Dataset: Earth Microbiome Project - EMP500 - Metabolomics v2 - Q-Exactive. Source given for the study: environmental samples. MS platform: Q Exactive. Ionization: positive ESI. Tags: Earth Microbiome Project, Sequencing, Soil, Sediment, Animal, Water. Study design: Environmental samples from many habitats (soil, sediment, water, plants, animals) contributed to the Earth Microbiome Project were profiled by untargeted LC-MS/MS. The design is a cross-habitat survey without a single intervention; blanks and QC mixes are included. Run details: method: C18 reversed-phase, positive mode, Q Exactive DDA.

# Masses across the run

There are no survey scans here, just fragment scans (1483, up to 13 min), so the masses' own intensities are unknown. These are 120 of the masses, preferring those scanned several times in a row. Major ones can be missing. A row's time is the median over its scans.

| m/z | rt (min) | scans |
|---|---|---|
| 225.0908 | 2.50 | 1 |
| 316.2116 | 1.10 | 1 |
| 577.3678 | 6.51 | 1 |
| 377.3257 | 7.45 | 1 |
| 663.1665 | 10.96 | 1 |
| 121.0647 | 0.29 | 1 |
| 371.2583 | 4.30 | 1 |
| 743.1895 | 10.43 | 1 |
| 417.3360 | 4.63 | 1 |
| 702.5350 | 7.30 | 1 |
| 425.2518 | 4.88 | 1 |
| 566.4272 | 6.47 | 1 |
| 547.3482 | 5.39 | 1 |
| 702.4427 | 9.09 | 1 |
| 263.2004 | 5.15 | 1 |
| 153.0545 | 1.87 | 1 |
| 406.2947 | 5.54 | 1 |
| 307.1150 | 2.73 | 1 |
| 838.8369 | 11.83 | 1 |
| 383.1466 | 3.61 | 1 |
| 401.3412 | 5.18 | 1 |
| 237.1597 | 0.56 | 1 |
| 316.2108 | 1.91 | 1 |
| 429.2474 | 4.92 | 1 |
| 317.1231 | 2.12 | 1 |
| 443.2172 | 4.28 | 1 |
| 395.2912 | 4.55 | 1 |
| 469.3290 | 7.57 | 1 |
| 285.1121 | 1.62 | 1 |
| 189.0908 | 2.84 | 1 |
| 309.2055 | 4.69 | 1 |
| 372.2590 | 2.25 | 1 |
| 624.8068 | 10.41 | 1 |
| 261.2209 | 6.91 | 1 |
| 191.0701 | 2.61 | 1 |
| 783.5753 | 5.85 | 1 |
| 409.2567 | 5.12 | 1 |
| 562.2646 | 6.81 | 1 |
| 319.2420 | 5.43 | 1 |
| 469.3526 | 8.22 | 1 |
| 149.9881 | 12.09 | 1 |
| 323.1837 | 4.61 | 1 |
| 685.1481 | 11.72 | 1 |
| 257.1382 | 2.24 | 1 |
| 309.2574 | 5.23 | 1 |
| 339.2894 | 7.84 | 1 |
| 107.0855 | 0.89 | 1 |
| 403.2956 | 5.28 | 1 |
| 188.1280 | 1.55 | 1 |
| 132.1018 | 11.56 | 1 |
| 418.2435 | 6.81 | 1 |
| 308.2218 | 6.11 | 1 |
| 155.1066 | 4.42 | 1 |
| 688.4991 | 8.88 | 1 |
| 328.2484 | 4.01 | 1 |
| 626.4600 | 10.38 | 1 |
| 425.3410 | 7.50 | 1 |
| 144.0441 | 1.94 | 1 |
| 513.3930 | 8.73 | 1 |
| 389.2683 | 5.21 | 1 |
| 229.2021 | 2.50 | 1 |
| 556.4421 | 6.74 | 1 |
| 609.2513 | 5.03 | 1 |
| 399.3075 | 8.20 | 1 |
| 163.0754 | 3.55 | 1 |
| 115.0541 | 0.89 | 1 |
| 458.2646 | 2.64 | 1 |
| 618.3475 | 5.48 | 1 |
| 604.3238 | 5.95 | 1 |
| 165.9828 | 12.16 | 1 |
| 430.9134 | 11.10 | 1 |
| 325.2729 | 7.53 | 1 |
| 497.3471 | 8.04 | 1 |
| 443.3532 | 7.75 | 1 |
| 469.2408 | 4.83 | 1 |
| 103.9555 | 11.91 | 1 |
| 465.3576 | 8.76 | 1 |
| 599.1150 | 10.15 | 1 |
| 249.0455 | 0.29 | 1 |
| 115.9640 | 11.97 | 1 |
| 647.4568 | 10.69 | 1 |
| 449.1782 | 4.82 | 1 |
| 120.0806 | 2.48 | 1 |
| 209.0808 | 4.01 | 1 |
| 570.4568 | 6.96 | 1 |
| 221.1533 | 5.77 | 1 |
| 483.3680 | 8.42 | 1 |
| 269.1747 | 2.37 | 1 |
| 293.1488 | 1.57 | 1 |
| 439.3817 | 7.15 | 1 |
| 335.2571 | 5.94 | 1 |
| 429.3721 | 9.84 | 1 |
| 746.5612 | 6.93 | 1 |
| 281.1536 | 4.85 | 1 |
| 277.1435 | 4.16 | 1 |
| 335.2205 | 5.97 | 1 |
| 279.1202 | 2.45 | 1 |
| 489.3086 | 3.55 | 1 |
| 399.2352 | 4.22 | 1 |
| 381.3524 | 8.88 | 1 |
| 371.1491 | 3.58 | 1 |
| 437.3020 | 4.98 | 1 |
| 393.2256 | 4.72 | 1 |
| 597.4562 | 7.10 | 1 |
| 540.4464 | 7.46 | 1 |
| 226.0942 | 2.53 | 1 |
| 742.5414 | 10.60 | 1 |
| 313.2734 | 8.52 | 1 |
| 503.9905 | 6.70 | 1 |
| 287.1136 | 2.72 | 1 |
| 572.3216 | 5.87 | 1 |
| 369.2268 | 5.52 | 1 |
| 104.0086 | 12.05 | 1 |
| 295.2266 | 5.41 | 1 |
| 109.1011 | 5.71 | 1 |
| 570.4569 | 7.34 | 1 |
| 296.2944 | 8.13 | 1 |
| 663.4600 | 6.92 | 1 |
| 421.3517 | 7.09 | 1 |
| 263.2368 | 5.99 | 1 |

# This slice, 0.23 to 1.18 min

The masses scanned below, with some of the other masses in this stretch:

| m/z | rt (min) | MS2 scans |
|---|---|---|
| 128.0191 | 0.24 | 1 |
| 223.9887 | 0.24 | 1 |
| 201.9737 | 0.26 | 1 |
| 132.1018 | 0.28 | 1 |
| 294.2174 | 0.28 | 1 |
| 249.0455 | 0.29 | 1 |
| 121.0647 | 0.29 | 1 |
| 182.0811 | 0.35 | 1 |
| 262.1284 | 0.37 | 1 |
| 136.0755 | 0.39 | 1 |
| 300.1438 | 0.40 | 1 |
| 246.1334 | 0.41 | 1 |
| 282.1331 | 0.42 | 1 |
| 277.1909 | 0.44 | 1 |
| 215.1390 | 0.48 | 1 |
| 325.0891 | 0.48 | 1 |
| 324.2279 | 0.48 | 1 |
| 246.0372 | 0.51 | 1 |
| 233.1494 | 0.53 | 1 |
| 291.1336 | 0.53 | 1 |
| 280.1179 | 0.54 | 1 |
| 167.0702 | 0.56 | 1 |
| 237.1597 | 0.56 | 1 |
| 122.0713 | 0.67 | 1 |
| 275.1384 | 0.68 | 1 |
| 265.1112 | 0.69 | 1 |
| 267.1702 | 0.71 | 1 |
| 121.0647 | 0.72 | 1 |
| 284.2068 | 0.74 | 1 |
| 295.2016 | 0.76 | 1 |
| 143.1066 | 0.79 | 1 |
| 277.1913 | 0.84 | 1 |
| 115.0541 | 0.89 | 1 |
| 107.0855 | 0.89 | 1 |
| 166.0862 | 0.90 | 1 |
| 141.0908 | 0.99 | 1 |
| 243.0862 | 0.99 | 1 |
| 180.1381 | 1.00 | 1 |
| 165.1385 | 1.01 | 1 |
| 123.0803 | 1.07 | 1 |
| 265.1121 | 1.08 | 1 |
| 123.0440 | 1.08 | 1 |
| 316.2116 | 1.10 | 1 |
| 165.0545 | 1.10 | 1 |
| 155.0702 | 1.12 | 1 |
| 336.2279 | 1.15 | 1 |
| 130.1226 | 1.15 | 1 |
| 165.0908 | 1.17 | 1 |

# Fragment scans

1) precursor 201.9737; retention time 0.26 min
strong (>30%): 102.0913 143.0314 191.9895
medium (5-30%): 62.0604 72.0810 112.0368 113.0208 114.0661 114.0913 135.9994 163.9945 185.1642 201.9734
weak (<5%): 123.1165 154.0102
No annotation.

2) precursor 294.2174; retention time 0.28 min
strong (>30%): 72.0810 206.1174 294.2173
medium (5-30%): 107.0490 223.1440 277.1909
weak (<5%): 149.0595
Likely formula C16H27N3O2 ([M+H]+, ion C16H28N3O2+). Confidence 0.99. Likely class: Phenols.
Ranked candidates for C16H27N3O2 [M+H]+: NCCCCNCCCNC(=O)CCc1ccc(O)cc1 (in silico) 0.19; NCCCNCCCCNC(=O)CCc1ccc(O)cc1 (in silico) 0.05; none of these 0.76
Fragment ions: 294.2173 C16H28N3O2+ (precursor); 277.1909 C16H25N2O2+ (NH3 lost); 223.1440 C12H19N2O2+ (C4H9N lost); 206.1174 C12H16NO2+ (C4H12N2 lost); 149.0595 C9H9O2+ (C7H19N3 lost); 107.0490 C7H7O+ (C9H21N3O lost); 72.0810 C4H10N+

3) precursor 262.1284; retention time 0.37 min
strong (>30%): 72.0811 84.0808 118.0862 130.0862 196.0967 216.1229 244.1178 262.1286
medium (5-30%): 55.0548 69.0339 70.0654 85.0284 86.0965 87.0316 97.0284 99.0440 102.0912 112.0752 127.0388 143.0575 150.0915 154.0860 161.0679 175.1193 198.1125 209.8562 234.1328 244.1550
Ion formula C11H20NO6+; adduct and structure open. Confidence 1.00. Likely class: Carboxylic acids and derivatives.
Ranked candidates for C11H21NO7 [M+H-H2O]+: N-(1-Deoxy-1-fructosyl)valine, CC(C)C(NCC1(O)OC(CO)C(O)C1O)C(=O)O 0.15; CC(C)C(NCC(=O)C(O)C(O)C(O)CO)C(=O)O 0.10; N-(1-deoxy-fructopyranos-1-yl)-valine betaine, CC(C)C(NCC1(O)OCC(O)C(O)C1O)C(=O)O 0.04; none of these 0.71
Fragment ions: 262.1286 C11H20NO6+ (precursor); 244.1178 C11H18NO5+ (H2O lost); 234.1328 C10H20NO5+ (CO lost); 216.1229 C10H18NO4+ (CH2O2 lost); 198.1125 C10H16NO3+ (CH2O2 + H2O lost); 196.0967 C10H14NO3+; 154.0860 C8H12NO2+ (C3H8O4 lost); 150.0915 C9H12NO+; 130.0862 C6H12NO2+ (C5H8O4 lost); 127.0388 C6H7O3+ (C5H13NO3 lost); 118.0862 C5H12NO2+ (C6H8O4 lost); 112.0752 C6H10NO+ (C5H10O5 lost); 102.0912 C5H12NO+ (C6H8O5 lost); 99.0440 C5H7O2+ (C6H13NO4 lost); 97.0284 C5H5O2+ (C6H15NO4 lost); 86.0965 C5H12N+ (C6H8O6 lost); 85.0284 C4H5O2+ (C7H15NO4 lost); 84.0808 C5H10N+ (C6H10O6 lost); 72.0811 C4H10N+ (C7H10O6 lost); 70.0654 C4H8N+ (C7H12O6 lost); 69.0339 C4H5O+ (C7H15NO5 lost); 55.0548 C4H7+

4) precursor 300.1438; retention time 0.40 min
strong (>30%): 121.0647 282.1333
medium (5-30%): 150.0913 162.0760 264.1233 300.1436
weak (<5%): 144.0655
Likely formula C14H21NO6 ([M+H]+, ion C14H22NO6+). Confidence 0.99.
Ranked candidates for C14H21NO6 [M+H]+: Oc1ccc(CCNCC2(O)OCC(O)C(O)C2O)cc1 (in silico) 0.06; OCC1OC(O)(CNCCc2ccc(O)cc2)C(O)C1O (in silico) 0.05; none of these 0.89
Fragment ions: 300.1436 C14H22NO6+ (precursor); 282.1333 C14H20NO5+ (H2O lost); 264.1233 C14H18NO4+ (2 H2O lost); 162.0760 C6H12NO4+ (C8H10O2 lost); 150.0913 C9H12NO+ (C5H10O5 lost); 144.0655 C6H10NO3+ (C8H12O3 lost); 121.0647 C8H9O+ (C6H13NO5 lost)

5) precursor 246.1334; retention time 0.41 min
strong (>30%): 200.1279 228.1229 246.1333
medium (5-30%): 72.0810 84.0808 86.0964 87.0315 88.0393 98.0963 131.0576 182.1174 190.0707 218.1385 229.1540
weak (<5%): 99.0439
Ion formula C11H20NO5+; adduct and structure open. Confidence 1.00. Likely class: Carboxylic acids and derivatives.
Fragment ions: 246.1333 C11H20NO5+ (precursor); 228.1229 C11H18NO4+ (H2O lost); 218.1385 C10H20NO4+ (CO lost); 200.1279 C10H18NO3+ (CH2O2 lost); 190.0707 C7H12NO5+ (C4H8 lost); 182.1174 C10H16NO2+ (CH2O2 + H2O lost); 99.0439 C5H7O2+ (C6H13NO3 lost); 98.0963 C6H12N+ (C5H8O5 lost); 88.0393 C3H6NO2+ (C8H14O3 lost); 86.0964 C5H12N+ (C6H8O5 lost); 84.0808 C5H10N+ (C6H10O5 lost); 72.0810 C4H10N+ (C7H10O5 lost)

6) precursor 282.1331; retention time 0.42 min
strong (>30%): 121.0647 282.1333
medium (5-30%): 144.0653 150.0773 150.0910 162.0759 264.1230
Appears at about the same time as scan 4, and the two masses fit one molecule, C14H21NO6, as [M+H]+ there and [M+H-H2O]+ here. So this ion is probably C14H20NO5+.
Fragment ions: 282.1333 C14H20NO5+ (precursor); 264.1230 C14H18NO4+ (H2O lost); 162.0759 C6H12NO4+ (C8H8O lost); 150.0910 C9H12NO+ (C5H8O4 lost); 144.0653 C6H10NO3+ (C8H10O2 lost); 121.0647 C8H9O+ (C6H11NO4 lost)

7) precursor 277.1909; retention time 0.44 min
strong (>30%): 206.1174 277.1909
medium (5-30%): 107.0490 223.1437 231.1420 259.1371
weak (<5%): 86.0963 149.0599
Likely formula C16H24N2O2 ([M+H]+, ion C16H25N2O2+). Confidence 0.86.
Ranked candidates for C16H24N2O2 [M+H]+: O=C(CCc1ccc(O)cc1)NCCCN1CCCC1 (in silico) 0.21; none of these 0.79
Fragment ions: 277.1909 C16H25N2O2+ (precursor); 223.1437 C12H19N2O2+ (C4H6 lost); 206.1174 C12H16NO2+ (C4H9N lost); 149.0599 C9H9O2+ (C7H16N2 lost); 107.0490 C7H7O+ (C9H18N2O lost); 86.0963 C5H12N+ (C11H13NO2 lost)

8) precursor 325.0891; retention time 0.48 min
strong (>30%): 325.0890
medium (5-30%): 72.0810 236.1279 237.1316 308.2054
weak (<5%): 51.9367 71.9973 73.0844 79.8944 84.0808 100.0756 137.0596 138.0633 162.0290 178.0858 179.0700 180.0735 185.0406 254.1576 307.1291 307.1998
Small ions: 137.0596 C8H9O2+, 100.0756 C5H10NO+, 84.0808 C5H10N+, 72.0810 C4H10N+.

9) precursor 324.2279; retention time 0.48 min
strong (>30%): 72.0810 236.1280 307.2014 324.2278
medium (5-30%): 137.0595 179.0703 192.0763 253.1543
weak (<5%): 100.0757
Likely formula C17H29N3O3 ([M+H]+, ion C17H30N3O3+). Confidence 0.99. Likely class: Phenols.
Ranked candidates for C17H29N3O3 [M+H]+: COc1cc(CCC(=O)NCCCNCCCCN)ccc1O (in silico) 0.19; COc1cc(CCC(=O)NCCCCNCCCN)ccc1O (in silico) 0.03; none of these 0.78
Fragment ions: 324.2278 C17H30N3O3+ (precursor); 307.2014 C17H27N2O3+ (NH3 lost); 253.1543 C13H21N2O3+ (C4H9N lost); 236.1280 C13H18NO3+ (C4H12N2 lost); 179.0703 C10H11O3+ (C7H19N3 lost); 137.0595 C8H9O2+ (C9H21N3O lost); 100.0757 C5H10NO+; 72.0810 C4H10N+

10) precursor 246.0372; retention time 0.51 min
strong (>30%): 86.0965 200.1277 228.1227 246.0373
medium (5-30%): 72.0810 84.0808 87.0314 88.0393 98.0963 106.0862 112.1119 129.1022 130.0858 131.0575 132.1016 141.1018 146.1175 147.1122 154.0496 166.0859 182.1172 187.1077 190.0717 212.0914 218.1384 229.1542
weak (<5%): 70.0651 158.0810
Small ions: 154.0496 C7H8NO3+, 106.0862 C4H12NO2+, 88.0393 C3H6NO2+.

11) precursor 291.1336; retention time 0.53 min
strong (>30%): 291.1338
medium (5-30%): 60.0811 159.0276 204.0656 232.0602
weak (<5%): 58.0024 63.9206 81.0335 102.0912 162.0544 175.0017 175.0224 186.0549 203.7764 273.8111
Likely formula C15H18N2O4 ([M+H]+, ion C15H19N2O4+). Confidence 0.75.
Fragment ions: 291.1338 C15H19N2O4+ (precursor); 232.0602 C12H10NO4+ (C3H9N lost); 204.0656 C11H10NO3+ (C4H9NO lost); 186.0549 C11H8NO2+ (C4H11NO2 lost); 162.0544 C9H8NO2+ (C6H11NO2 lost); 102.0912 C5H12NO+ (C10H7NO3 lost); 81.0335 C5H5O+; 60.0811 C3H10N+

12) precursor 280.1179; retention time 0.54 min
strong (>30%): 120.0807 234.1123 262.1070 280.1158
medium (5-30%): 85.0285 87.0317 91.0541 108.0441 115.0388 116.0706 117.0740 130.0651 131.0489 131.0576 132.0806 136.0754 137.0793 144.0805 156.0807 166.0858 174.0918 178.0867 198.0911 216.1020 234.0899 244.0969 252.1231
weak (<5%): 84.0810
Ion formula C14H18NO5+; adduct and structure open. Confidence 0.99. Likely class: Carboxylic acids and derivatives.
Ranked candidates for C14H19NO6 [M+H-H2O]+: O=C(O)C(Cc1ccccc1)NCC(=O)C(O)C(O)CO 0.27; O=C(O)C(Cc1ccccc1)NCC1(O)OCC(O)C1O 0.11; none of these 0.62
Fragment ions: 280.1158 C14H18NO5+ (precursor); 262.1070 C14H16NO4+ (H2O lost); 252.1231 C13H18NO4+ (CO lost); 244.0969 C14H14NO3+ (2 H2O lost); 234.1123 C13H16NO3+ (CH2O2 lost); 216.1020 C13H14NO2+ (CH2O2 + H2O lost); 198.0911 C13H12NO+; 178.0867 C10H12NO2+ (C4H6O3 lost); 174.0918 C11H12NO+ (C3H6O4 lost); 166.0858 C9H12NO2+ (C5H6O3 lost); 156.0807 C11H10N+ (C3H8O5 lost); 144.0805 C10H10N+ (C4H8O5 lost); 136.0754 C8H10NO+ (C6H8O4 lost); 132.0806 C9H10N+ (C5H8O5 lost); 131.0489 C9H7O+ (C5H11NO4 lost); 130.0651 C9H8N+ (C5H10O5 lost); 120.0807 C8H10N+ (C6H8O5 lost); 116.0706 C5H10NO2+ (C9H8O3 lost); 115.0388 C5H7O3+ (C9H11NO2 lost); 108.0441 C6H6NO+ (C8H12O4 lost); 91.0541 C7H7+ (C7H11NO5 lost); 85.0285 C4H5O2+ (C10H13NO3 lost); 84.0810 C5H10N+ (C9H8O5 lost)

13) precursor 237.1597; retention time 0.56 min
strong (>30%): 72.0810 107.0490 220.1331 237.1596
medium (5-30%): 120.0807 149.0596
Likely formula C13H20N2O2 ([M+H]+, ion C13H21N2O2+). Confidence 0.97. Likely class: Benzene and substituted derivatives.
Ranked candidates for C13H20N2O2 [M+H]+: N-(4-aminobutyl)-3-(2-hydroxyphenyl)propanamide, NCCCCNC(=O)CCc1ccccc1O 0.10; N-(4-aminobutyl)-3-(4-hydroxyphenyl)propanimidic acid, NCCCCNC(=O)CCc1ccc(O)cc1 0.08; NCCCCNC(=O)CCc1cccc(O)c1 (in silico) 0.03; none of these 0.79
Fragment ions: 237.1596 C13H21N2O2+ (precursor); 220.1331 C13H18NO2+ (NH3 lost); 149.0596 C9H9O2+ (C4H12N2 lost); 120.0807 C8H10N+ (C5H11NO2 lost); 107.0490 C7H7O+ (C6H14N2O lost); 72.0810 C4H10N+ (C9H11NO2 lost)

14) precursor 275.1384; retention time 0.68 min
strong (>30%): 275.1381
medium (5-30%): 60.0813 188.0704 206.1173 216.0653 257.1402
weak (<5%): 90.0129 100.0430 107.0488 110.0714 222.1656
Mass differences fit C3H9N to 216.0653. Tentative formulas, best first: C15H19N2O3+ 0.70. If right, neutral C15H18N2O3, [M+H]+. Under C15H19N2O3+: peaks explained: 216.0653 C12H10NO3+, 206.1173 C12H16NO2+, 188.0704 C11H10NO2+, 107.0488 C7H7O+, 60.0813 C3H10N+.

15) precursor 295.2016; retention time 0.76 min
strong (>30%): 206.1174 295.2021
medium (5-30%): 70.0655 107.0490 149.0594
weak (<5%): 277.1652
Best ion formula, uncertain: C16H27N2O3+. Confidence 0.59.
Ranked candidates for C16H26N2O3 [M+H]+: O=C(CCc1ccc(O)cc1)NCCCNCCCCO (in silico) 0.18; none of these 0.82
Fragment ions: 295.2021 C16H27N2O3+ (precursor); 206.1174 C12H16NO2+ (C4H11NO lost); 149.0594 C9H9O2+ (C7H18N2O lost); 107.0490 C7H7O+ (C9H20N2O2 lost); 70.0655 C4H8N+

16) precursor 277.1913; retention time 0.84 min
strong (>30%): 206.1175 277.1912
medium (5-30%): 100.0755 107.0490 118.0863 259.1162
Likely formula C16H24N2O2 ([M+H]+, ion C16H25N2O2+). Confidence 0.89.
Ranked candidates for C16H24N2O2 [M+H]+: O=C(CCc1ccc(O)cc1)NCCCN1CCCC1 (in silico) 0.21; none of these 0.79
Fragment ions: 277.1912 C16H25N2O2+ (precursor); 206.1175 C12H16NO2+ (C4H9N lost); 118.0863 C5H12NO2+ (C11H13N lost); 107.0490 C7H7O+ (C9H18N2O lost); 100.0755 C5H10NO+ (C11H15NO lost)

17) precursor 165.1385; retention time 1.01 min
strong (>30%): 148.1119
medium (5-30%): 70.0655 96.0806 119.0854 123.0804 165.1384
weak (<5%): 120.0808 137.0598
Likely formula C10H16N2 ([M+H]+, ion C10H17N2+). Confidence 0.73.
Fragment ions: 165.1384 C10H17N2+ (precursor); 148.1119 C10H14N+ (NH3 lost); 120.0808 C8H10N+ (C2H7N lost); 119.0854 C9H11+ (CH6N2 lost); 96.0806 C6H10N+ (C4H7N lost); 70.0655 C4H8N+ (C6H9N lost)

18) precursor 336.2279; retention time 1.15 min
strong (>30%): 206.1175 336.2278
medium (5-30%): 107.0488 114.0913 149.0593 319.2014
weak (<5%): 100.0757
Likely formula C18H29N3O3 ([M+H]+, ion C18H30N3O3+). Confidence 0.97. Likely class: Phenols.
Ranked candidates for C18H29N3O3 [M+H]+: CC(=O)NCCCCNCCCNC(=O)CCc1ccc(O)cc1 (in silico) 0.22; none of these 0.78
Fragment ions: 336.2278 C18H30N3O3+ (precursor); 319.2014 C18H27N2O3+ (NH3 lost); 206.1175 C12H16NO2+ (C6H14N2O lost); 149.0593 C9H9O2+ (C9H21N3O lost); 114.0913 C6H12NO+; 107.0488 C7H7O+; 100.0757 C5H10NO+

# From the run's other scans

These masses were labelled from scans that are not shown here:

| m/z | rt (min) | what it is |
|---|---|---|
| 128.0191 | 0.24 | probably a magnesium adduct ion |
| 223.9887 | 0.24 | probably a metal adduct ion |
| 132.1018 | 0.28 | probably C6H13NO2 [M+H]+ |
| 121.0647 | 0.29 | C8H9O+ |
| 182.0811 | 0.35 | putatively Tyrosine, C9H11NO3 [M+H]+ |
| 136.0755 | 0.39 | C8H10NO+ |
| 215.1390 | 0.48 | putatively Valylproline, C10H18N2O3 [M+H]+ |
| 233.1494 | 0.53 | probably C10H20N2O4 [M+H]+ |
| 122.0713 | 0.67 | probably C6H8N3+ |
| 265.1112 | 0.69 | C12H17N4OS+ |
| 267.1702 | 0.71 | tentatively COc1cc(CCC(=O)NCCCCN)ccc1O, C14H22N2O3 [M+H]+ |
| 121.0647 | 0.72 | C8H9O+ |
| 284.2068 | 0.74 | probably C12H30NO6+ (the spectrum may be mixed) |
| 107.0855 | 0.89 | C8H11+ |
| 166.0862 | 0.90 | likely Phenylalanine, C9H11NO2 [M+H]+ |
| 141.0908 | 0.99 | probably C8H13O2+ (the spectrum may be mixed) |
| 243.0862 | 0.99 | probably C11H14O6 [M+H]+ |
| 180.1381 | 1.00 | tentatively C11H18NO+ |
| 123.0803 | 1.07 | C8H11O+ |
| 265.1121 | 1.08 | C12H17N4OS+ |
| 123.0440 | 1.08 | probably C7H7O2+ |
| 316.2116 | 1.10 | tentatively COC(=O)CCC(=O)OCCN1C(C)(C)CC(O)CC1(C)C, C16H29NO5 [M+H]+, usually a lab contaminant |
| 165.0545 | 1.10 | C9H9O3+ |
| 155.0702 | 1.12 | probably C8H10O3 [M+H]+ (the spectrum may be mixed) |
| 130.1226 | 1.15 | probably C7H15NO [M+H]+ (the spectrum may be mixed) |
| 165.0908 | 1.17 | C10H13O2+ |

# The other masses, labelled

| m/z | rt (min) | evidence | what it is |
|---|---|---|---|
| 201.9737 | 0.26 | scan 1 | unknown |
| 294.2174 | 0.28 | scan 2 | probably C16H27N3O2 [M+H]+ |
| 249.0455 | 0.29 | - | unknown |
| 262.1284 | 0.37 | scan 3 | C11H20NO6+ |
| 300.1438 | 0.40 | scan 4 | probably C14H21NO6 [M+H]+ |
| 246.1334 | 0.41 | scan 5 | C11H20NO5+ |
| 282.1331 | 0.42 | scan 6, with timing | probably [M+H-H2O]+ of the molecule that gives 300.1438 (C14H21NO6) |
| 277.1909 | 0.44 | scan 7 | probably C16H24N2O2 [M+H]+ |
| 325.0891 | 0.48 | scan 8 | unknown |
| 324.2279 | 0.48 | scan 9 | probably C17H29N3O3 [M+H]+ |
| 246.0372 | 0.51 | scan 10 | unknown |
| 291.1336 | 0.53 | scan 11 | probably C15H18N2O4 [M+H]+ |
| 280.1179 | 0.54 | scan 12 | C14H18NO5+ |
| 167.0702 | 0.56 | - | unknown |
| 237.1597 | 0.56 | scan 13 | probably C13H20N2O2 [M+H]+ |
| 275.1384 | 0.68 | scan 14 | unknown |
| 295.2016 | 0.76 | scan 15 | tentatively C16H27N2O3+ |
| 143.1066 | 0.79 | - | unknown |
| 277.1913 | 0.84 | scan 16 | probably C16H24N2O2 [M+H]+ |
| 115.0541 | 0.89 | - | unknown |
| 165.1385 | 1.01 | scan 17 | probably C10H16N2 [M+H]+ |
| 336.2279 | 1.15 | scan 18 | probably C18H29N3O3 [M+H]+ |

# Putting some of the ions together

- At 0.40 min, 2 masses probably come from one molecule, C14H21NO6: 300.1438 [M+H]+ and 282.1331 [M+H-H2O]+.